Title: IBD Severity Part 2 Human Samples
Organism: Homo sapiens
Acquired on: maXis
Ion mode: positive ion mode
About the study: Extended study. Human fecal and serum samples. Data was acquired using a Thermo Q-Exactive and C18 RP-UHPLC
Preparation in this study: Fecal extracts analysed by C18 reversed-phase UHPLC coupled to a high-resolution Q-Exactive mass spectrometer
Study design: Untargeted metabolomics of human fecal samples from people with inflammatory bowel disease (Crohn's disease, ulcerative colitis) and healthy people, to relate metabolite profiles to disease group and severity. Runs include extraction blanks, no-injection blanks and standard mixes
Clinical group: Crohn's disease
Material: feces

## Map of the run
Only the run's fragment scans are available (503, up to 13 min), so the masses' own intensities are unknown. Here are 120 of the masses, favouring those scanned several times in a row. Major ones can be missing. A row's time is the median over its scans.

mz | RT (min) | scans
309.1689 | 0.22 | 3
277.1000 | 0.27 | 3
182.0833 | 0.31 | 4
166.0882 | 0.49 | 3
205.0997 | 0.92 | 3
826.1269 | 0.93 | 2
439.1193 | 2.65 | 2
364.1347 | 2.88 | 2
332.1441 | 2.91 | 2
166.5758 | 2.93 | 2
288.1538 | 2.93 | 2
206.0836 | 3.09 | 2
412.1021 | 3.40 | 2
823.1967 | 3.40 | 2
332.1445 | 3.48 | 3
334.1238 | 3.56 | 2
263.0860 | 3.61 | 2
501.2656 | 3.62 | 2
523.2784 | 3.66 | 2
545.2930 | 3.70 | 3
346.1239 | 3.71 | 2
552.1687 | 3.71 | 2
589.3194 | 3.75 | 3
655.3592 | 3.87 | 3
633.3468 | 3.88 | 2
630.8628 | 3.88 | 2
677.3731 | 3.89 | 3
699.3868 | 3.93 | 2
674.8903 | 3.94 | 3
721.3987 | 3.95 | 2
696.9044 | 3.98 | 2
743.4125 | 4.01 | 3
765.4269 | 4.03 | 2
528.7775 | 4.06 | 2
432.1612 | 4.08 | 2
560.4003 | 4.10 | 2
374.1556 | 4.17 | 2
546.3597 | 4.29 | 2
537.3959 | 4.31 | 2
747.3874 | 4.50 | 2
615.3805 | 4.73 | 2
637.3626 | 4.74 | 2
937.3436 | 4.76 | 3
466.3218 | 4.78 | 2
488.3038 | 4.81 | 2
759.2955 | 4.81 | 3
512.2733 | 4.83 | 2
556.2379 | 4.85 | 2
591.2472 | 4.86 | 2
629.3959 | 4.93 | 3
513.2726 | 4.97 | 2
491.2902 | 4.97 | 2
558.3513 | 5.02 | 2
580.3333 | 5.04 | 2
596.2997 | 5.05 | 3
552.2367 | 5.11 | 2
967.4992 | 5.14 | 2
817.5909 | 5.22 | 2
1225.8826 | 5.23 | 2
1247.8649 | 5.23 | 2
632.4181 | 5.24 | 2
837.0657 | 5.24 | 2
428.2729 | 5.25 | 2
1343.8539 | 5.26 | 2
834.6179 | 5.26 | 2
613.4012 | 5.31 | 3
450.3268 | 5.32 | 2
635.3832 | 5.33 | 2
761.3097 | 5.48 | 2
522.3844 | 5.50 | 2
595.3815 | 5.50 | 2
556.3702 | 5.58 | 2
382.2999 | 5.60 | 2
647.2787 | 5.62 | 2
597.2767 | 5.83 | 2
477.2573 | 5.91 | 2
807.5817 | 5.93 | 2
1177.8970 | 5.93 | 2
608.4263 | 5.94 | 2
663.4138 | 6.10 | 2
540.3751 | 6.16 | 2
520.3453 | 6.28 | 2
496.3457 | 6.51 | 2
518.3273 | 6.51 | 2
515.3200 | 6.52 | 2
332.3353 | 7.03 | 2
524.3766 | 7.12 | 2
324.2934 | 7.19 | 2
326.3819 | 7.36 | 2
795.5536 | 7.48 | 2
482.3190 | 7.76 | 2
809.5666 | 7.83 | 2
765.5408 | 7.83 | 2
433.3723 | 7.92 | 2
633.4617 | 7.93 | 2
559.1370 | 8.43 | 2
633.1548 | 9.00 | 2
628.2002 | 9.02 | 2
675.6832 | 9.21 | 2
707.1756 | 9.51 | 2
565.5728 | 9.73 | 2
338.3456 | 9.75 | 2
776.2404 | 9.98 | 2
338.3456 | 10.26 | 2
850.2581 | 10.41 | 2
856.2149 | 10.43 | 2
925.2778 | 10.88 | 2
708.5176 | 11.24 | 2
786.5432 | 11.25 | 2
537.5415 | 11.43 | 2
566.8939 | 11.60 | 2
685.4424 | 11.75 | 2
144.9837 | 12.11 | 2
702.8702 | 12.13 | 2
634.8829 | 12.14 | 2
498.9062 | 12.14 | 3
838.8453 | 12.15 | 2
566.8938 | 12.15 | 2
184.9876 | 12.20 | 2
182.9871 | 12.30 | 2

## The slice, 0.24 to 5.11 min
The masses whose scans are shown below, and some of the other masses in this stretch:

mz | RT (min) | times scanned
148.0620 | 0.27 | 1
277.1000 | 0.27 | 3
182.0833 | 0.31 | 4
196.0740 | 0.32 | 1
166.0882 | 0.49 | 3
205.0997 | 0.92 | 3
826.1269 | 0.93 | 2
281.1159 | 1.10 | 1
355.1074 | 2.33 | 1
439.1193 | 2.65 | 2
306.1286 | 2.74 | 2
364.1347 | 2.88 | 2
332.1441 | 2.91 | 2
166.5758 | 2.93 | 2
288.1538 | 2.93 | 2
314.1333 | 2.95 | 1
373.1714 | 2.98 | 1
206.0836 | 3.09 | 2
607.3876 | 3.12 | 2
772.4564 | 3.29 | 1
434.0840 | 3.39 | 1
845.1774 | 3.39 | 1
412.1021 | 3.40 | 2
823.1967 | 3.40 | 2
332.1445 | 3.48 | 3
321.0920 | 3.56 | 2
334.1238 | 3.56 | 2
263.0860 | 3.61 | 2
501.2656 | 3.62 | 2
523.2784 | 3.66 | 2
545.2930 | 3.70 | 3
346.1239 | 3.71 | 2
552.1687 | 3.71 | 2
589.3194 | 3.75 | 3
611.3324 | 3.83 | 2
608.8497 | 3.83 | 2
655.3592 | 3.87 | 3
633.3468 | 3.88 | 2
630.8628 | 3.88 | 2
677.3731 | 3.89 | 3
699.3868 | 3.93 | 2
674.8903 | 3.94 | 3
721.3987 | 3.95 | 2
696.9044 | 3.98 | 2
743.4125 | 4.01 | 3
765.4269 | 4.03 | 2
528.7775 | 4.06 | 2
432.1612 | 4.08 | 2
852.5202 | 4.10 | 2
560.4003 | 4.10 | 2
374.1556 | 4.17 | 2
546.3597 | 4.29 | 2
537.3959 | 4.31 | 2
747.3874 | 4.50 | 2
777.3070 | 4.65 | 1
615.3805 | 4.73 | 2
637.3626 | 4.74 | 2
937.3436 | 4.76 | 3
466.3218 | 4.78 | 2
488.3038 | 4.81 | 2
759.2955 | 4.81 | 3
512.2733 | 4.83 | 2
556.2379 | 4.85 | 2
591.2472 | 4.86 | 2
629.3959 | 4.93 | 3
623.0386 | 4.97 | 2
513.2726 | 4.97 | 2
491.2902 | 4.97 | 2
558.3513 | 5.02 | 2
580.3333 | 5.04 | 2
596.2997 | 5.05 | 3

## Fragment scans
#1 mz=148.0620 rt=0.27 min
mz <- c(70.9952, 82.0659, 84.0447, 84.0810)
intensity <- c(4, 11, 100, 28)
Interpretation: Ion formula probably C5H10NO4+. Confidence 0.51.
Ranked candidates for C5H9NO4 [M+H]+: glutamic acid, NC(CCC(=O)O)C(=O)O 44% | none of these 56%
Peak assignments: 84.0447: C4H6NO+ (CH2O2 + H2O lost)

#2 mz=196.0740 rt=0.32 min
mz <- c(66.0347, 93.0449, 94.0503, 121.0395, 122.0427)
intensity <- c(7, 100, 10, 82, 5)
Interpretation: Likely formula C8H9N3O3 ([M+H]+, ion C8H10N3O3+). Confidence 0.89.
Peak assignments: 121.0395: C6H5N2O+ (C2H5NO2 lost) | 93.0449: C5H5N2+ | 66.0347: C4H4N+

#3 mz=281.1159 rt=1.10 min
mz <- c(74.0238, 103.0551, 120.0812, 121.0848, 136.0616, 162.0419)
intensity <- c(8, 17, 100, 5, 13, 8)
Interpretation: Tentatively beta-aspartyl-phenylalanine, NC(CC(=O)NC(Cc1ccccc1)C(=O)O)C(=O)O (C13H16N2O5, [M+H]+). Confidence 0.52.
Ranked candidates for C13H16N2O5 [M+H]+: beta-aspartyl-phenylalanine, NC(CC(=O)NC(Cc1ccccc1)C(=O)O)C(=O)O 52% | Asp-Phe, NC(CC(=O)O)C(=O)NC(Cc1ccccc1)C(=O)O 6% | none of these 42%
Peak assignments: 120.0812: C8H10N+ | 103.0551: C8H7+ | 74.0238: C2H4NO2+

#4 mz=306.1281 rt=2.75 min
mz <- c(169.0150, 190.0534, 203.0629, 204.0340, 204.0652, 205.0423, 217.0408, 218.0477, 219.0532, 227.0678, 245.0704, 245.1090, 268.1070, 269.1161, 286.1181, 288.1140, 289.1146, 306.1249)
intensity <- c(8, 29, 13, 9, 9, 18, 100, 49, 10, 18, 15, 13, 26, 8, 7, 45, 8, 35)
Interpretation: [M+H]+ of C15H16FN3O3, probably NCCNc1cc2c(cc1F)c(=O)c(C(=O)O)cn2C1CC1. Confidence 0.72. Class: Quinolines and derivatives.
Ranked candidates for C15H16FN3O3 [M+H]+: NCCNc1cc2c(cc1F)c(=O)c(C(=O)O)cn2C1CC1 72% | none of these 28%
Peak assignments: 306.1249: C15H17FN3O3+ precursor | 288.1140: C15H15FN3O2+ (H2O lost) | 286.1181: C15H16N3O3+ (HF lost) | 245.1090: C14H14FN2O+ (CH3NO2 lost) | 245.0704: C13H10FN2O2+ (C2H7NO lost) | 227.0678: C14H11O3+ (CH6FN3 lost) | 217.0408: C11H6FN2O2+ (C4H11NO lost) | 204.0652: C11H10NO3+

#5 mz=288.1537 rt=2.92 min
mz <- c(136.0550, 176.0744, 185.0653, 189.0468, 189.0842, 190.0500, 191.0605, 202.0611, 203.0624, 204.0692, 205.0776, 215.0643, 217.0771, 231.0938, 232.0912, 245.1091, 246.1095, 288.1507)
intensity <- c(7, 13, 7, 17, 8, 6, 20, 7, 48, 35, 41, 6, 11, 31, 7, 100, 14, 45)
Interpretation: [M+H]+ of C16H18FN3O, probably 1-cyclopropyl-6-fluoro-7-piperazin-1-ylquinolin-4-one, O=c1ccn(C2CC2)c2cc(N3CCNCC3)c(F)cc12. Confidence 0.74.
Ranked candidates for C16H18FN3O [M+H]+: 1-cyclopropyl-6-fluoro-7-piperazin-1-ylquinolin-4-one, O=c1ccn(C2CC2)c2cc(N3CCNCC3)c(F)cc12 74% | none of these 26%
Peak assignments: 288.1507: C16H19FN3O+ precursor | 245.1091: C14H14FN2O+ (C2H5N lost) | 231.0938: C13H12FN2O+ (C3H7N lost) | 217.0771: C12H10FN2O+ (C4H9N lost) | 205.0776: C11H10FN2O+ (C5H9N lost) | 203.0624: C11H8FN2O+ (C5H11N lost) | 191.0605: C10H8FN2O+ (C6H11N lost) | 189.0468: C10H6FN2O+ (C6H13N lost) | 136.0550: C8H7FN+

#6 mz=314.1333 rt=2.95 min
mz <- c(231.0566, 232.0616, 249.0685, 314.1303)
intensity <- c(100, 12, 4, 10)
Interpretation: Ion formula probably C17H17FN3O2+. Another ion of the same compound would help confirm this. Confidence 0.62.

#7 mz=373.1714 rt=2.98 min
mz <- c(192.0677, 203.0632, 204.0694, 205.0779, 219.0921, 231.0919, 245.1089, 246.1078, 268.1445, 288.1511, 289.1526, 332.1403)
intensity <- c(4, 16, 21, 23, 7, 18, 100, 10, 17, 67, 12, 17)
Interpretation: Ion formula probably C19H22FN4O3+. Confidence 0.73.
Peak assignments: 332.1403: C17H19FN3O3+ (C2H3N lost) | 205.0779: C11H10FN2O+

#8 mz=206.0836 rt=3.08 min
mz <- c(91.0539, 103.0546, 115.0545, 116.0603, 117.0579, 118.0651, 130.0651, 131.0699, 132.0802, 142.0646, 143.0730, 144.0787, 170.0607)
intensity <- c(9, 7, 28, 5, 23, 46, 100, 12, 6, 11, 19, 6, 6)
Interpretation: [M+H]+ of C11H11NO3, probably Indolelactic acid, O=C(O)C(O)Cc1c[nH]c2ccccc12. Confidence 0.89. Class: Indoles and derivatives.
Ranked candidates for C11H11NO3 [M+H]+: Indolelactic acid, O=C(O)C(O)Cc1c[nH]c2ccccc12 89% | none of these 11%
Peak assignments: 170.0607: C11H8NO+ (2 H2O lost) | 142.0646: C10H8N+ (CH2O2 + H2O lost) | 132.0802: C9H10N+ from *Cc1c[nH]c2ccccc12 | 130.0651: C9H8N+ indolylmethyl (quinolinium) | 118.0651: C8H8N+ from *c1c[nH]c2ccccc12 | 115.0545: C9H7+ (C2H5NO3 lost) | 103.0546: C8H7+ | 91.0539: C7H7+

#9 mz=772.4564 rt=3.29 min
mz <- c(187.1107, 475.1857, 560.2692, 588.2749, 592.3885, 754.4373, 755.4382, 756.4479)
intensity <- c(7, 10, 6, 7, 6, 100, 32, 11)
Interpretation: Likely formula C39H65NO14 ([M+H]+, ion C39H66NO14+). Confidence 0.75.
Peak assignments: 754.4373: C39H64NO13+ (H2O lost) | 560.2692: C26H42NO12+ | 187.1107: C13H15O+

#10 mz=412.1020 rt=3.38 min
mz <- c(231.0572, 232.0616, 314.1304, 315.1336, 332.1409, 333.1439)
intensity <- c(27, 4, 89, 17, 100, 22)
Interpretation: [M+H]+ of C17H18FN3O6S, probably sulfociprofloxacin, O=C(O)c1cn(C2CC2)c2cc(N3CCN(S(=O)(=O)O)CC3)c(F)cc2c1=O. Confidence 0.77. Class: Quinolines and derivatives.
Ranked candidates for C17H18FN3O6S [M+H]+: sulfociprofloxacin, O=C(O)c1cn(C2CC2)c2cc(N3CCN(S(=O)(=O)O)CC3)c(F)cc2c1=O 77% | none of these 23%
Peak assignments: 332.1409: C17H19FN3O3+ from *N1CCN(c2cc3c(cc2F)c(=O)c(C(=O)O)cn3C2CC2)CC1 | 314.1304: C17H17FN3O2+ (H2O4S lost)

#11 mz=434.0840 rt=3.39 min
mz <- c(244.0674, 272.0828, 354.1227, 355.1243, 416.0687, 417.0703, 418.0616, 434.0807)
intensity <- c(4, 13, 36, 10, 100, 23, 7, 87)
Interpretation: Comes out with scan 10, and together they fit one molecule, C17H18FN3O6S, as [M+H]+ there and [M+Na]+ here. [M+Na]+ of C17H18FN3O6S, probably sulfociprofloxacin, O=C(O)c1cn(C2CC2)c2cc(N3CCN(S(=O)(=O)O)CC3)c(F)cc2c1=O. Another ion of the same compound would help confirm this. Confidence 0.71.
Peak assignments: 434.0807: C17H18FN3NaO6S+ precursor | 416.0687: C17H16FN3NaO5S+ (H2O lost) | 354.1227: C17H18FN3NaO3+ (SO3 lost)

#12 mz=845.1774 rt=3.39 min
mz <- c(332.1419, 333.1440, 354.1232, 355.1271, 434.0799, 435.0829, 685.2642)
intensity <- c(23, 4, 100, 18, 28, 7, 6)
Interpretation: Comes out with scan 10, and the two masses fit one molecule, C17H18FN3O6S, as [M+H]+ there and [2M+Na]+ here. That would make the ion C34H36F2N6NaO12S2+.

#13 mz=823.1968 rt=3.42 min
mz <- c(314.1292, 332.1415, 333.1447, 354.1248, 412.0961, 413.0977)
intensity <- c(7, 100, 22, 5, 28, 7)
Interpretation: Elutes with scan 10, and together they fit one molecule, C17H18FN3O6S, as [M+H]+ there and [2M+H]+ here. So this ion is probably C34H37F2N6O12S2+.

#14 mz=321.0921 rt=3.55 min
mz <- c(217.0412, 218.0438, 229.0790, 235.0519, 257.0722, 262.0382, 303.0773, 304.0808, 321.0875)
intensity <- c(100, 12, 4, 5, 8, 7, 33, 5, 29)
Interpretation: Likely metal adduct ion. Confidence 0.70.

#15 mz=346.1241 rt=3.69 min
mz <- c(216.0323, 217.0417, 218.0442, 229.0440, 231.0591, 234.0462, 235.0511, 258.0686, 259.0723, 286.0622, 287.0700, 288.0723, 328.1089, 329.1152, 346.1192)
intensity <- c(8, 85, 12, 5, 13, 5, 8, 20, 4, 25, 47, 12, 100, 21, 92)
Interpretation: [M+H]+ of C17H16FN3O4, probably 3-oxociprofloxacin, O=C1CN(c2cc3c(cc2F)c(=O)c(C(=O)O)cn3C2CC2)CCN1. Confidence 0.71. Class: Quinolines and derivatives.
Ranked candidates for C17H16FN3O4 [M+H]+: 3-oxociprofloxacin, O=C1CN(c2cc3c(cc2F)c(=O)c(C(=O)O)cn3C2CC2)CCN1 71% | none of these 29%
Peak assignments: 346.1192: C17H17FN3O4+ precursor | 328.1089: C17H15FN3O3+ (H2O lost) | 287.0700: C16H12FO4+ (CH5N3 lost) | 286.0622: C14H9FN3O3+ (C3H8O lost) | 258.0686: C13H9FN3O2+ (C4H8O2 lost)

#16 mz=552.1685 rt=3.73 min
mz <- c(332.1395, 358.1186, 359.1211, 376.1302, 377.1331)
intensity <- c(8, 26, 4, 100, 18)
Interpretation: Ion formula probably C24H27FN3O11+. Confidence 0.53.
Peak assignments: 376.1302: C18H19FN3O5+

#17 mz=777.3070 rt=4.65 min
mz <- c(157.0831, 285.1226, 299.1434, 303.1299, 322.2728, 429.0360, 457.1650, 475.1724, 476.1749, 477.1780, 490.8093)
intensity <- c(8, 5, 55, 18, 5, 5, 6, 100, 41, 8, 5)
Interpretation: Likely formula C39H44N4O13 ([M+H]+, ion C39H45N4O13+). Confidence 0.71.

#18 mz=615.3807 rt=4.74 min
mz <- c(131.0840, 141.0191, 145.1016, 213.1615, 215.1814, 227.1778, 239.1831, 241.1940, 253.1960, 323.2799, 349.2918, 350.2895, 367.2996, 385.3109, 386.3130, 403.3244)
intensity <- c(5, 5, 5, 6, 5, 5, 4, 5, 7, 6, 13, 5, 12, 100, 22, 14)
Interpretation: Likely formula C32H54O11 ([M+H]+, ion C32H55O11+). Confidence 0.87. Class: Steroids and steroid derivatives. A better scan would help confirm this.
Peak assignments: 385.3109: C26H41O2+ | 349.2918: C19H41O5+ | 253.1960: C19H25+ | 241.1940: C18H25+ | 227.1778: C17H23+ | 213.1615: C16H21+ | 145.1016: C11H13+ | 141.0191: C6H5O4+ | 131.0840: C10H11+

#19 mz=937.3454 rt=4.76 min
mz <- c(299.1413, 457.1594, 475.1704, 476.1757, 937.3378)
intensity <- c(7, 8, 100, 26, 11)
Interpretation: [M+H]+ of C45H52N4O18; a weak lead is Bilirubin diglucuronide, C=CC1=C(C)C(=Cc2[nH]c(Cc3[nH]c(C=C4NC(=O)C(C)=C4C=C)c(C)c3CCC(=O)OC3OC(C(=O)O)C(O)C(O)C3O)c(CCC(=O)OC3OC(C(=O)O)C(O)C(O)C3O)c2C)NC1=O or something close to it. Confidence 0.51. Class: Tetrapyrroles and derivatives.
Ranked candidates for C45H52N4O18 [M+H]+: Bilirubin diglucuronide, C=CC1=C(C)C(=Cc2[nH]c(Cc3[nH]c(C=C4NC(=O)C(C)=C4C=C)c(C)c3CCC(=O)OC3OC(C(=O)O)C(O)C(O)C3O)c(CCC(=O)OC3OC(C(=O)O)C(O)C(O)C3O)c2C)NC1=O 32% | none of these 68%

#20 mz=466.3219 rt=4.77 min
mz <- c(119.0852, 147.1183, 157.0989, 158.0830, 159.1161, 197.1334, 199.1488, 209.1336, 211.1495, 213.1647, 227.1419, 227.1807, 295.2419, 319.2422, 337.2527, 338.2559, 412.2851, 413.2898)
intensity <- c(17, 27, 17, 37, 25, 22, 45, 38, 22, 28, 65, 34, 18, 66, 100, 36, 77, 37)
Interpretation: [M+H]+ of C26H43NO6, probably glycocholic acid, CC(CCC(=O)NCC(=O)O)C1CCC2C3C(O)CC4CC(O)CCC4(C)C3CC(O)C12C. Confidence 0.83. Class: Steroids and steroid derivatives.
Ranked candidates for C26H43NO6 [M+H]+: glycocholic acid, CC(CCC(=O)NCC(=O)O)C1CCC2C3C(O)CC4CC(O)CCC4(C)C3CC(O)C12C 83% | none of these 17%
Peak assignments: 412.2851: C26H38NO3+ (3 H2O lost) | 319.2422: C24H31+ | 227.1807: C17H23+ | 227.1419: C16H19O+ | 213.1647: C16H21+ | 211.1495: C16H19+ | 209.1336: C16H17+ | 199.1488: C15H19+ | 197.1334: C15H17+ | 159.1161: C12H15+ | 157.0989: C12H13+ | 119.0852: C9H11+

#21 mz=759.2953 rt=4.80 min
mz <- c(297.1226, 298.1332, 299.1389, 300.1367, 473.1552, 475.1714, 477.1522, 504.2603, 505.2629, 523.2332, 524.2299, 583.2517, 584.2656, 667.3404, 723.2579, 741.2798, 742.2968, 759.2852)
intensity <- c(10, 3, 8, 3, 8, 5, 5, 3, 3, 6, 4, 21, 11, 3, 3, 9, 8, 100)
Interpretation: Likely formula C39H42N4O12 ([M+H]+, ion C39H43N4O12+). Confidence 0.73. Class: Tetrapyrroles and derivatives. A better scan would help confirm this.
Peak assignments: 759.2852: C39H43N4O12+ precursor | 741.2798: C39H41N4O11+ (H2O lost) | 723.2579: C39H39N4O10+ (2 H2O lost) | 583.2517: C33H35N4O6+ | 298.1332: C20H16N3+

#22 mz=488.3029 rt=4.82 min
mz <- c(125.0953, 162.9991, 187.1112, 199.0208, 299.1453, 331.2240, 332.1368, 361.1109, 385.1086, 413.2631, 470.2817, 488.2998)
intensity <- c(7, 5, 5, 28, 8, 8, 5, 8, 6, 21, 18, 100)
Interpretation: Comes out with scan 20, and the two masses fit one molecule, C26H43NO6, as [M+H]+ there and [M+Na]+ here. [M+Na]+ of C26H43NO6; a weak lead is glycocholic acid, CC(CCC(=O)NCC(=O)O)C1CCC2C3C(O)CC4CC(O)CCC4(C)C3CC(O)C12C or something close to it. Confidence 0.61. Class: Steroids and steroid derivatives. A better scan would help confirm this.
Ranked candidates for C26H43NO6 [M+Na]+: glycocholic acid, CC(CCC(=O)NCC(=O)O)C1CCC2C3C(O)CC4CC(O)CCC4(C)C3CC(O)C12C 9% | CC(CCC(=O)NCC(=O)O)C1CCC2C3CC(O)C4CC(O)CCC4(C)C3CC(O)C12C 6% | CC(CCC(=O)O)C1CCC2C3C(O)CC4CC(OC(=O)CN)CCC4(C)C3CC(O)C12C 5% | CC(CCC(=O)NCC(=O)O)C1CCC2C3(O)CCC4CC(O)CCC4(C)C3CC(O)C12C 3% | glycohyocholic acid, CC(CCC(=O)NCC(=O)O)C1CCC2C3C(O)C(O)C4CC(O)CCC4(C)C3CCC12C 3% | none of these 74%
Peak assignments: 488.2998: C26H43NNaO6+ precursor | 470.2817: C26H41NNaO5+ (H2O lost) | 413.2631: C24H38NaO4+ (C2H5NO2 lost) | 187.1112: C13H15O+ | 162.9991: C6H4NaO4+ | 125.0953: C8H13O+

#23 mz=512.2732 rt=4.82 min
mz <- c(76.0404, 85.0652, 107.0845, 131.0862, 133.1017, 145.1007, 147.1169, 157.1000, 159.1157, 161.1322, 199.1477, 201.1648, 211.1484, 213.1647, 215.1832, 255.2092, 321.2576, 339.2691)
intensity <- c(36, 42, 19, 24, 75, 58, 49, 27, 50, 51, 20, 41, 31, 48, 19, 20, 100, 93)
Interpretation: Ion formula probably C26H42NO7S+. Confidence 0.67. Class: Steroids and steroid derivatives.
Ranked candidates for C26H41NO7S [M+H]+: CC(CCC(=O)NCC(=O)O)C1CCC2C3CC=C4CC(OS(=O)(=O)O)CCC4(C)C3CCC12C 13% | none of these 87%
Peak assignments: 255.2092: C19H27+ | 215.1832: C13H27S+ | 199.1477: C15H19+ | 161.1322: C12H17+ | 159.1157: C12H15+ | 157.1000: C12H13+ | 147.1169: C11H15+ | 145.1007: C11H13+ | 133.1017: C10H13+ | 131.0862: C10H11+ | 107.0845: C8H11+ | 85.0652: C5H9O+ | 76.0404: C2H6NO2+

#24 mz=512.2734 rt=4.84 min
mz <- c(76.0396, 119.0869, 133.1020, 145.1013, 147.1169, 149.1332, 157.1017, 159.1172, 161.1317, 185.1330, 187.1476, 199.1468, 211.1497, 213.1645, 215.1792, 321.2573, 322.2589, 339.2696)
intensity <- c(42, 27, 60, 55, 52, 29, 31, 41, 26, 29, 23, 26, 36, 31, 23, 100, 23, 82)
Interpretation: Ion formula probably C26H42NO7S+. Confidence 0.67. Class: Steroids and steroid derivatives.
Ranked candidates for C26H41NO7S [M+H]+: CC(CCC(=O)NCC(=O)O)C1CCC2C3CC=C4CC(OS(=O)(=O)O)CCC4(C)C3CCC12C 13% | none of these 87%
Peak assignments: 211.1497: C13H23S+ | 199.1468: C15H19+ | 187.1476: C14H19+ | 161.1317: C12H17+ | 159.1172: C12H15+ | 157.1017: C12H13+ | 149.1332: C11H17+ | 147.1169: C11H15+ | 145.1013: C11H13+ | 119.0869: C6H15S+ | 76.0396: C2H6NO2+

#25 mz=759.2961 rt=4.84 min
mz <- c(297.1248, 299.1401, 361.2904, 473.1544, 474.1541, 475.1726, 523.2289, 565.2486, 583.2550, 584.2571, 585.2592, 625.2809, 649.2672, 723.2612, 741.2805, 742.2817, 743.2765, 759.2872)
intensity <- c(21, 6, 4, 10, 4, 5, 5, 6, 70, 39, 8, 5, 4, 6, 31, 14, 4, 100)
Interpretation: Likely formula C39H42N4O12 ([M+H]+, ion C39H43N4O12+). Confidence 0.78. Class: Tetrapyrroles and derivatives.
Peak assignments: 759.2872: C39H43N4O12+ precursor | 741.2805: C39H41N4O11+ (H2O lost) | 723.2612: C39H39N4O10+ (2 H2O lost)

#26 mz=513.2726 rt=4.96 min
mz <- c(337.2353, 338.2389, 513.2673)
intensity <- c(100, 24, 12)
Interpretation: Likely formula C24H42O10 ([M+Na]+, ion C24H42NaO10+). Confidence 0.78. Class: Fatty Acyls.
Ranked candidates for C24H42O10 [M+Na]+: 10-Hydroxy-octadec-12Z-enoate-9-glucuronide, CCCCCC=CCC(O)C(CCCCCCCC(=O)O)OC1OC(C(=O)O)C(O)C(O)C1O 9% | 9-Hydroxy-10-O-glucuronoside-12Z-octadecenoate, CCCCCC=CCC(OC1OC(C(=O)O)C(O)C(O)C1O)C(O)CCCCCCCC(=O)O 7% | 12-Hydroxy-13-O-glucuronoside-octadec-9Z-enoate, CCCCCC(O)C(CC=CCCCCCCCC(=O)O)OC1OC(C(=O)O)C(O)C(O)C1O 6% | 12-O-Glucuronoside-13-hydroxyoctadec-9Z-enoate, CCCCCC(OC1OC(C(=O)O)C(O)C(O)C1O)C(O)CC=CCCCCCCCC(=O)O 6% | none of these 72%

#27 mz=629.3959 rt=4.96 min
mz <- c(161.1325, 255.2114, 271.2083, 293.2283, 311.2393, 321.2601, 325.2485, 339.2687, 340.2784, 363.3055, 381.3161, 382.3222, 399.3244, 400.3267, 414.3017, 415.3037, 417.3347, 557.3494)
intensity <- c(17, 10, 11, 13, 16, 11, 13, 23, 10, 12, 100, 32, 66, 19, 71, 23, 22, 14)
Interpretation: Ion formula probably C33H57O11+.

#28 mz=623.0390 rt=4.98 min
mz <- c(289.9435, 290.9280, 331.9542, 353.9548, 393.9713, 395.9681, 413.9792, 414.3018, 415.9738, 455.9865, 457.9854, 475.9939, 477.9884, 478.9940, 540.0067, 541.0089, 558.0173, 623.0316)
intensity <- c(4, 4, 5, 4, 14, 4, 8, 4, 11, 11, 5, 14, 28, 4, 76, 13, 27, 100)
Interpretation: Likely inorganic or metal-containing ion. A better scan would help confirm this. Confidence 0.75.

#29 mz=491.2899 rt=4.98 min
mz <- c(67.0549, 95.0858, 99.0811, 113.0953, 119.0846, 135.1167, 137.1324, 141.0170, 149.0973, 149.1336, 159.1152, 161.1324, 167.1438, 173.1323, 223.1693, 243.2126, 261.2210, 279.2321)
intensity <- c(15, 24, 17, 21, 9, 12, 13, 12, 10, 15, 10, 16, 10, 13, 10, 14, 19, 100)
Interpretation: Appears at about the same time as scan 26, and the two masses fit one molecule, C24H42O10, as [M+Na]+ there and [M+H]+ here. That would make the ion C24H43O10+.
Ranked candidates for C24H42O10 [M+H]+: 12-Hydroxy-13-O-glucuronoside-octadec-9Z-enoate, CCCCCC(O)C(CC=CCCCCCCCC(=O)O)OC1OC(C(=O)O)C(O)C(O)C1O 9% | 12-O-Glucuronoside-13-hydroxyoctadec-9Z-enoate, CCCCCC(OC1OC(C(=O)O)C(O)C(O)C1O)C(O)CC=CCCCCCCCC(=O)O 9% | 9-Hydroxy-10-O-glucuronoside-12Z-octadecenoate, CCCCCC=CCC(OC1OC(C(=O)O)C(O)C(O)C1O)C(O)CCCCCCCC(=O)O 8% | 10-Hydroxy-octadec-12Z-enoate-9-glucuronide, CCCCCC=CCC(O)C(CCCCCCCC(=O)O)OC1OC(C(=O)O)C(O)C(O)C1O 4% | none of these 70%
Peak assignments: 279.2321: C18H31O2+ | 261.2210: C18H29O+ | 223.1693: C14H23O2+ | 173.1323: C13H17+ | 167.1438: C11H19O+ | 161.1324: C12H17+ | 159.1152: C12H15+ | 141.0170: C6H5O4+ | 137.1324: C10H17+ | 135.1167: C10H15+ | 119.0846: C9H11+ | 113.0953: C7H13O+ | 99.0811: C6H11O+ | 95.0858: C7H11+ | 67.0549: C5H7+

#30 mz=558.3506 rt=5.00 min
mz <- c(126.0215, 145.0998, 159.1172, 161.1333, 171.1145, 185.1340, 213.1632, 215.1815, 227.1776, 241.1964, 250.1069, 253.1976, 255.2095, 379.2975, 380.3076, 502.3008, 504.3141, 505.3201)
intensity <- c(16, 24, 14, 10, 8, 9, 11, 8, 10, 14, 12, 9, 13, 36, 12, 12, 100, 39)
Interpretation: [M+H]+ of C29H51NO7S; a weak lead is CC(CCCC(C)C1CCC2C3C(O)CC4CC(O)CCC4(C)C3CC(O)C12C)C(=O)NCCS(=O)(=O)O or something close to it. Confidence 0.50. Class: Steroids and steroid derivatives.
Ranked candidates for C29H51NO7S [M+H]+: CC(CCCC(C)C1CCC2C3C(O)CC4CC(O)CCC4(C)C3CC(O)C12C)C(=O)NCCS(=O)(=O)O 36% | none of these 64%
Peak assignments: 504.3141: C29H46NO4S+ (3 H2O lost) | 255.2095: C19H27+ | 253.1976: C16H29S+ | 227.1776: C17H23+ | 215.1815: C13H27S+ | 213.1632: C16H21+ | 185.1340: C11H21S+ | 171.1145: C13H15+ | 159.1172: C12H15+ | 145.0998: C11H13+ | 126.0215: C2H8NO3S+

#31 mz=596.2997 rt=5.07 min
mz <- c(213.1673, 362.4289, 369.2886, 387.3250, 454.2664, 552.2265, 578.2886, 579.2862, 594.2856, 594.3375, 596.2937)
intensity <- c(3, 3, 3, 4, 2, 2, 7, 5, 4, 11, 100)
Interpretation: Ion formula probably C29H51KNO7S+. Another ion of the same compound would help confirm this.

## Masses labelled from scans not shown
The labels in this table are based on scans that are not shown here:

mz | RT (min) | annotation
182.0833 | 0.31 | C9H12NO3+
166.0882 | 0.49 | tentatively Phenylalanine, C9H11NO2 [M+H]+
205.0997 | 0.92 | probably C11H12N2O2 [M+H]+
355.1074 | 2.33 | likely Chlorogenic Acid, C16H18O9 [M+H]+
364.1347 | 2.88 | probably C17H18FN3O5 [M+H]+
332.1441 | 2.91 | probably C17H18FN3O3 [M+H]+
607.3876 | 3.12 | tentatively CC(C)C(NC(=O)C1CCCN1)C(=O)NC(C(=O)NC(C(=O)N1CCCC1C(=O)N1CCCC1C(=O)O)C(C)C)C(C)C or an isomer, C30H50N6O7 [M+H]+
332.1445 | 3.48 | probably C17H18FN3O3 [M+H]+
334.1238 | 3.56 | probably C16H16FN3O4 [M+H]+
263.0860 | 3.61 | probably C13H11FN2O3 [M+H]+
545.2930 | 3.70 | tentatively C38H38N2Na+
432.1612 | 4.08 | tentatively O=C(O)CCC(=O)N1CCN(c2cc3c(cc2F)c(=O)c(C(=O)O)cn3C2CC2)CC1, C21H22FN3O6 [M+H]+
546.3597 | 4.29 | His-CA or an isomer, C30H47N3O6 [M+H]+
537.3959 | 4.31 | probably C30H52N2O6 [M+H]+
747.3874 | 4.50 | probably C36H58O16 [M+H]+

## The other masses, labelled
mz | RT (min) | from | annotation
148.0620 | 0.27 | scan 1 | tentatively C5H10NO4+
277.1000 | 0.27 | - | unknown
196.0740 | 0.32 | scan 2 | probably C8H9N3O3 [M+H]+
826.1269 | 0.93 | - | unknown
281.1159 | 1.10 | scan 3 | tentatively beta-aspartyl-phenylalanine, C13H16N2O5 [M+H]+
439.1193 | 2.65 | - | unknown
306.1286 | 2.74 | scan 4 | likely NCCNc1cc2c(cc1F)c(=O)c(C(=O)O)cn2C1CC1, C15H16FN3O3 [M+H]+
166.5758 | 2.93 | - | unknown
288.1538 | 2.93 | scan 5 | likely 1-cyclopropyl-6-fluoro-7-piperazin-1-ylquinolin-4-one, C16H18FN3O [M+H]+
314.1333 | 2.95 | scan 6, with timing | probably [M+H-H2O]+ of the molecule that gives 332.1441 (C17H18FN3O3)
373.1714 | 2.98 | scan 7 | tentatively C19H22FN4O3+
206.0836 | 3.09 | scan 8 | likely Indolelactic acid, C11H11NO3 [M+H]+
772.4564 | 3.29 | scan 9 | probably C39H65NO14 [M+H]+
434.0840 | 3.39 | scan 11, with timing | probably [M+Na]+ of the molecule that gives 412.1021 (likely sulfociprofloxacin)
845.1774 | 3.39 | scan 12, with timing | probably [2M+Na]+ of the molecule that gives 412.1021 (likely sulfociprofloxacin)
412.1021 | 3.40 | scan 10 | likely sulfociprofloxacin, C17H18FN3O6S [M+H]+
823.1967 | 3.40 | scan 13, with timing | probably [2M+H]+ of the molecule that gives 412.1021 (likely sulfociprofloxacin)
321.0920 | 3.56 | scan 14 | probably a metal adduct ion
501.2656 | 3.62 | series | probably a PEG-type polymer or detergent, one of a series with steps of C2H4O
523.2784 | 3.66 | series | probably a PEG-type polymer or detergent, one of a series with steps of C2H4O
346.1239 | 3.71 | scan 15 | likely 3-oxociprofloxacin, C17H16FN3O4 [M+H]+
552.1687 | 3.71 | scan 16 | tentatively C24H27FN3O11+
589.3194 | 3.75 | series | probably a PEG-type polymer or detergent, one of a series with steps of C2H4O
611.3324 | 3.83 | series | probably a PEG-type polymer or detergent, one of a series with steps of C2H4O
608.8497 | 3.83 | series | probably a PEG-type polymer or detergent, one of a series with steps of C2H4O
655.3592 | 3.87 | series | probably a PEG-type polymer or detergent, one of a series with steps of C2H4O
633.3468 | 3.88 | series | probably a PEG-type polymer or detergent, one of a series with steps of C2H4O
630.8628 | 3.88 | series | probably a PEG-type polymer or detergent, one of a series with steps of C2H4O
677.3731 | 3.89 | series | probably a PEG-type polymer or detergent, one of a series with steps of C2H4O
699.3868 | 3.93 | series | probably a PEG-type polymer or detergent, one of a series with steps of C2H4O
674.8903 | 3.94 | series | probably a PEG-type polymer or detergent, one of a series with steps of C2H4O
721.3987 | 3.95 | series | probably a PEG-type polymer or detergent, one of a series with steps of C2H4O
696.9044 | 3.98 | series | probably a PEG-type polymer or detergent, one of a series with steps of C2H4O
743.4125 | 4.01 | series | probably a PEG-type polymer or detergent, one of a series with steps of C2H4O
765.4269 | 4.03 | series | probably a PEG-type polymer or detergent, one of a series with steps of C2H4O
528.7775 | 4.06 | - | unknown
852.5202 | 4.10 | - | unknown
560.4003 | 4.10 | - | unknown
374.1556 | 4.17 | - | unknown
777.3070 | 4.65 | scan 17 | probably C39H44N4O13 [M+H]+
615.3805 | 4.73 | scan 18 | probably C32H54O11 [M+H]+
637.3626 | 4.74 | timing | probably [M+Na]+ of the molecule that gives 615.3805 (C32H54O11)
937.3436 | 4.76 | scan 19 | tentatively Bilirubin diglucuronide or an isomer, C45H52N4O18 [M+H]+
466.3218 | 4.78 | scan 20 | likely glycocholic acid, C26H43NO6 [M+H]+
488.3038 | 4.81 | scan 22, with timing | probably [M+Na]+ of the molecule that gives 466.3218 (likely glycocholic acid)
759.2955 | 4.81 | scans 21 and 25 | probably C39H42N4O12 [M+H]+
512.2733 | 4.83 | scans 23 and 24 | tentatively C26H42NO7S+
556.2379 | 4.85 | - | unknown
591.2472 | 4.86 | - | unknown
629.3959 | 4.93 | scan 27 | tentatively C33H57O11+
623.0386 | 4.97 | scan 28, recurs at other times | probably an inorganic or metal-containing ion (perhaps background, or a peak's tail)
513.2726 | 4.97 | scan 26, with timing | probably [M+Na]+ of the molecule that gives 491.2902 (C24H42O10)
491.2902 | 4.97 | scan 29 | probably C24H42O10 [M+H]+
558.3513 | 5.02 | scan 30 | tentatively CC(CCCC(C)C1CCC2C3C(O)CC4CC(O)CCC4(C)C3CC(O)C12C)C(=O)NCCS(=O)(=O)O or an isomer, C29H51NO7S [M+H]+
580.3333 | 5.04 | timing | probably [M+Na]+ of the molecule that gives 558.3513 (C29H51NO7S)
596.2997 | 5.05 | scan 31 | tentatively C29H51KNO7S+

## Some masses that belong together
- At 2.91 min, 2 masses probably come from one molecule, C17H18FN3O3: 332.1441 [M+H]+ and 314.1333 [M+H-H2O]+.
- At 3.40 min, 4 masses probably come from one molecule, likely sulfociprofloxacin (C17H18FN3O6S): 412.1021 [M+H]+, 434.0840 [M+Na]+, 823.1967 [2M+H]+ and 845.1774 [2M+Na]+.
- At 4.73 min, 2 masses probably come from one molecule, C32H54O11: 615.3805 [M+H]+ and 637.3626 [M+Na]+.
- At 4.78 min, 2 masses probably come from one molecule, likely glycocholic acid (C26H43NO6): 466.3218 [M+H]+ and 488.3038 [M+Na]+.
- At 4.97 min, 2 masses probably come from one molecule, C24H42O10: 491.2902 [M+H]+ and 513.2726 [M+Na]+.
- At 5.02 min, 2 masses probably come from one molecule, tentatively CC(CCCC(C)C1CCC2C3C(O)CC4CC(O)CCC4(C)C3CC(O)C12C)C(=O)NCCS(=O)(=O)O or an isomer (C29H51NO7S): 558.3513 [M+H]+ and 580.3333 [M+Na]+.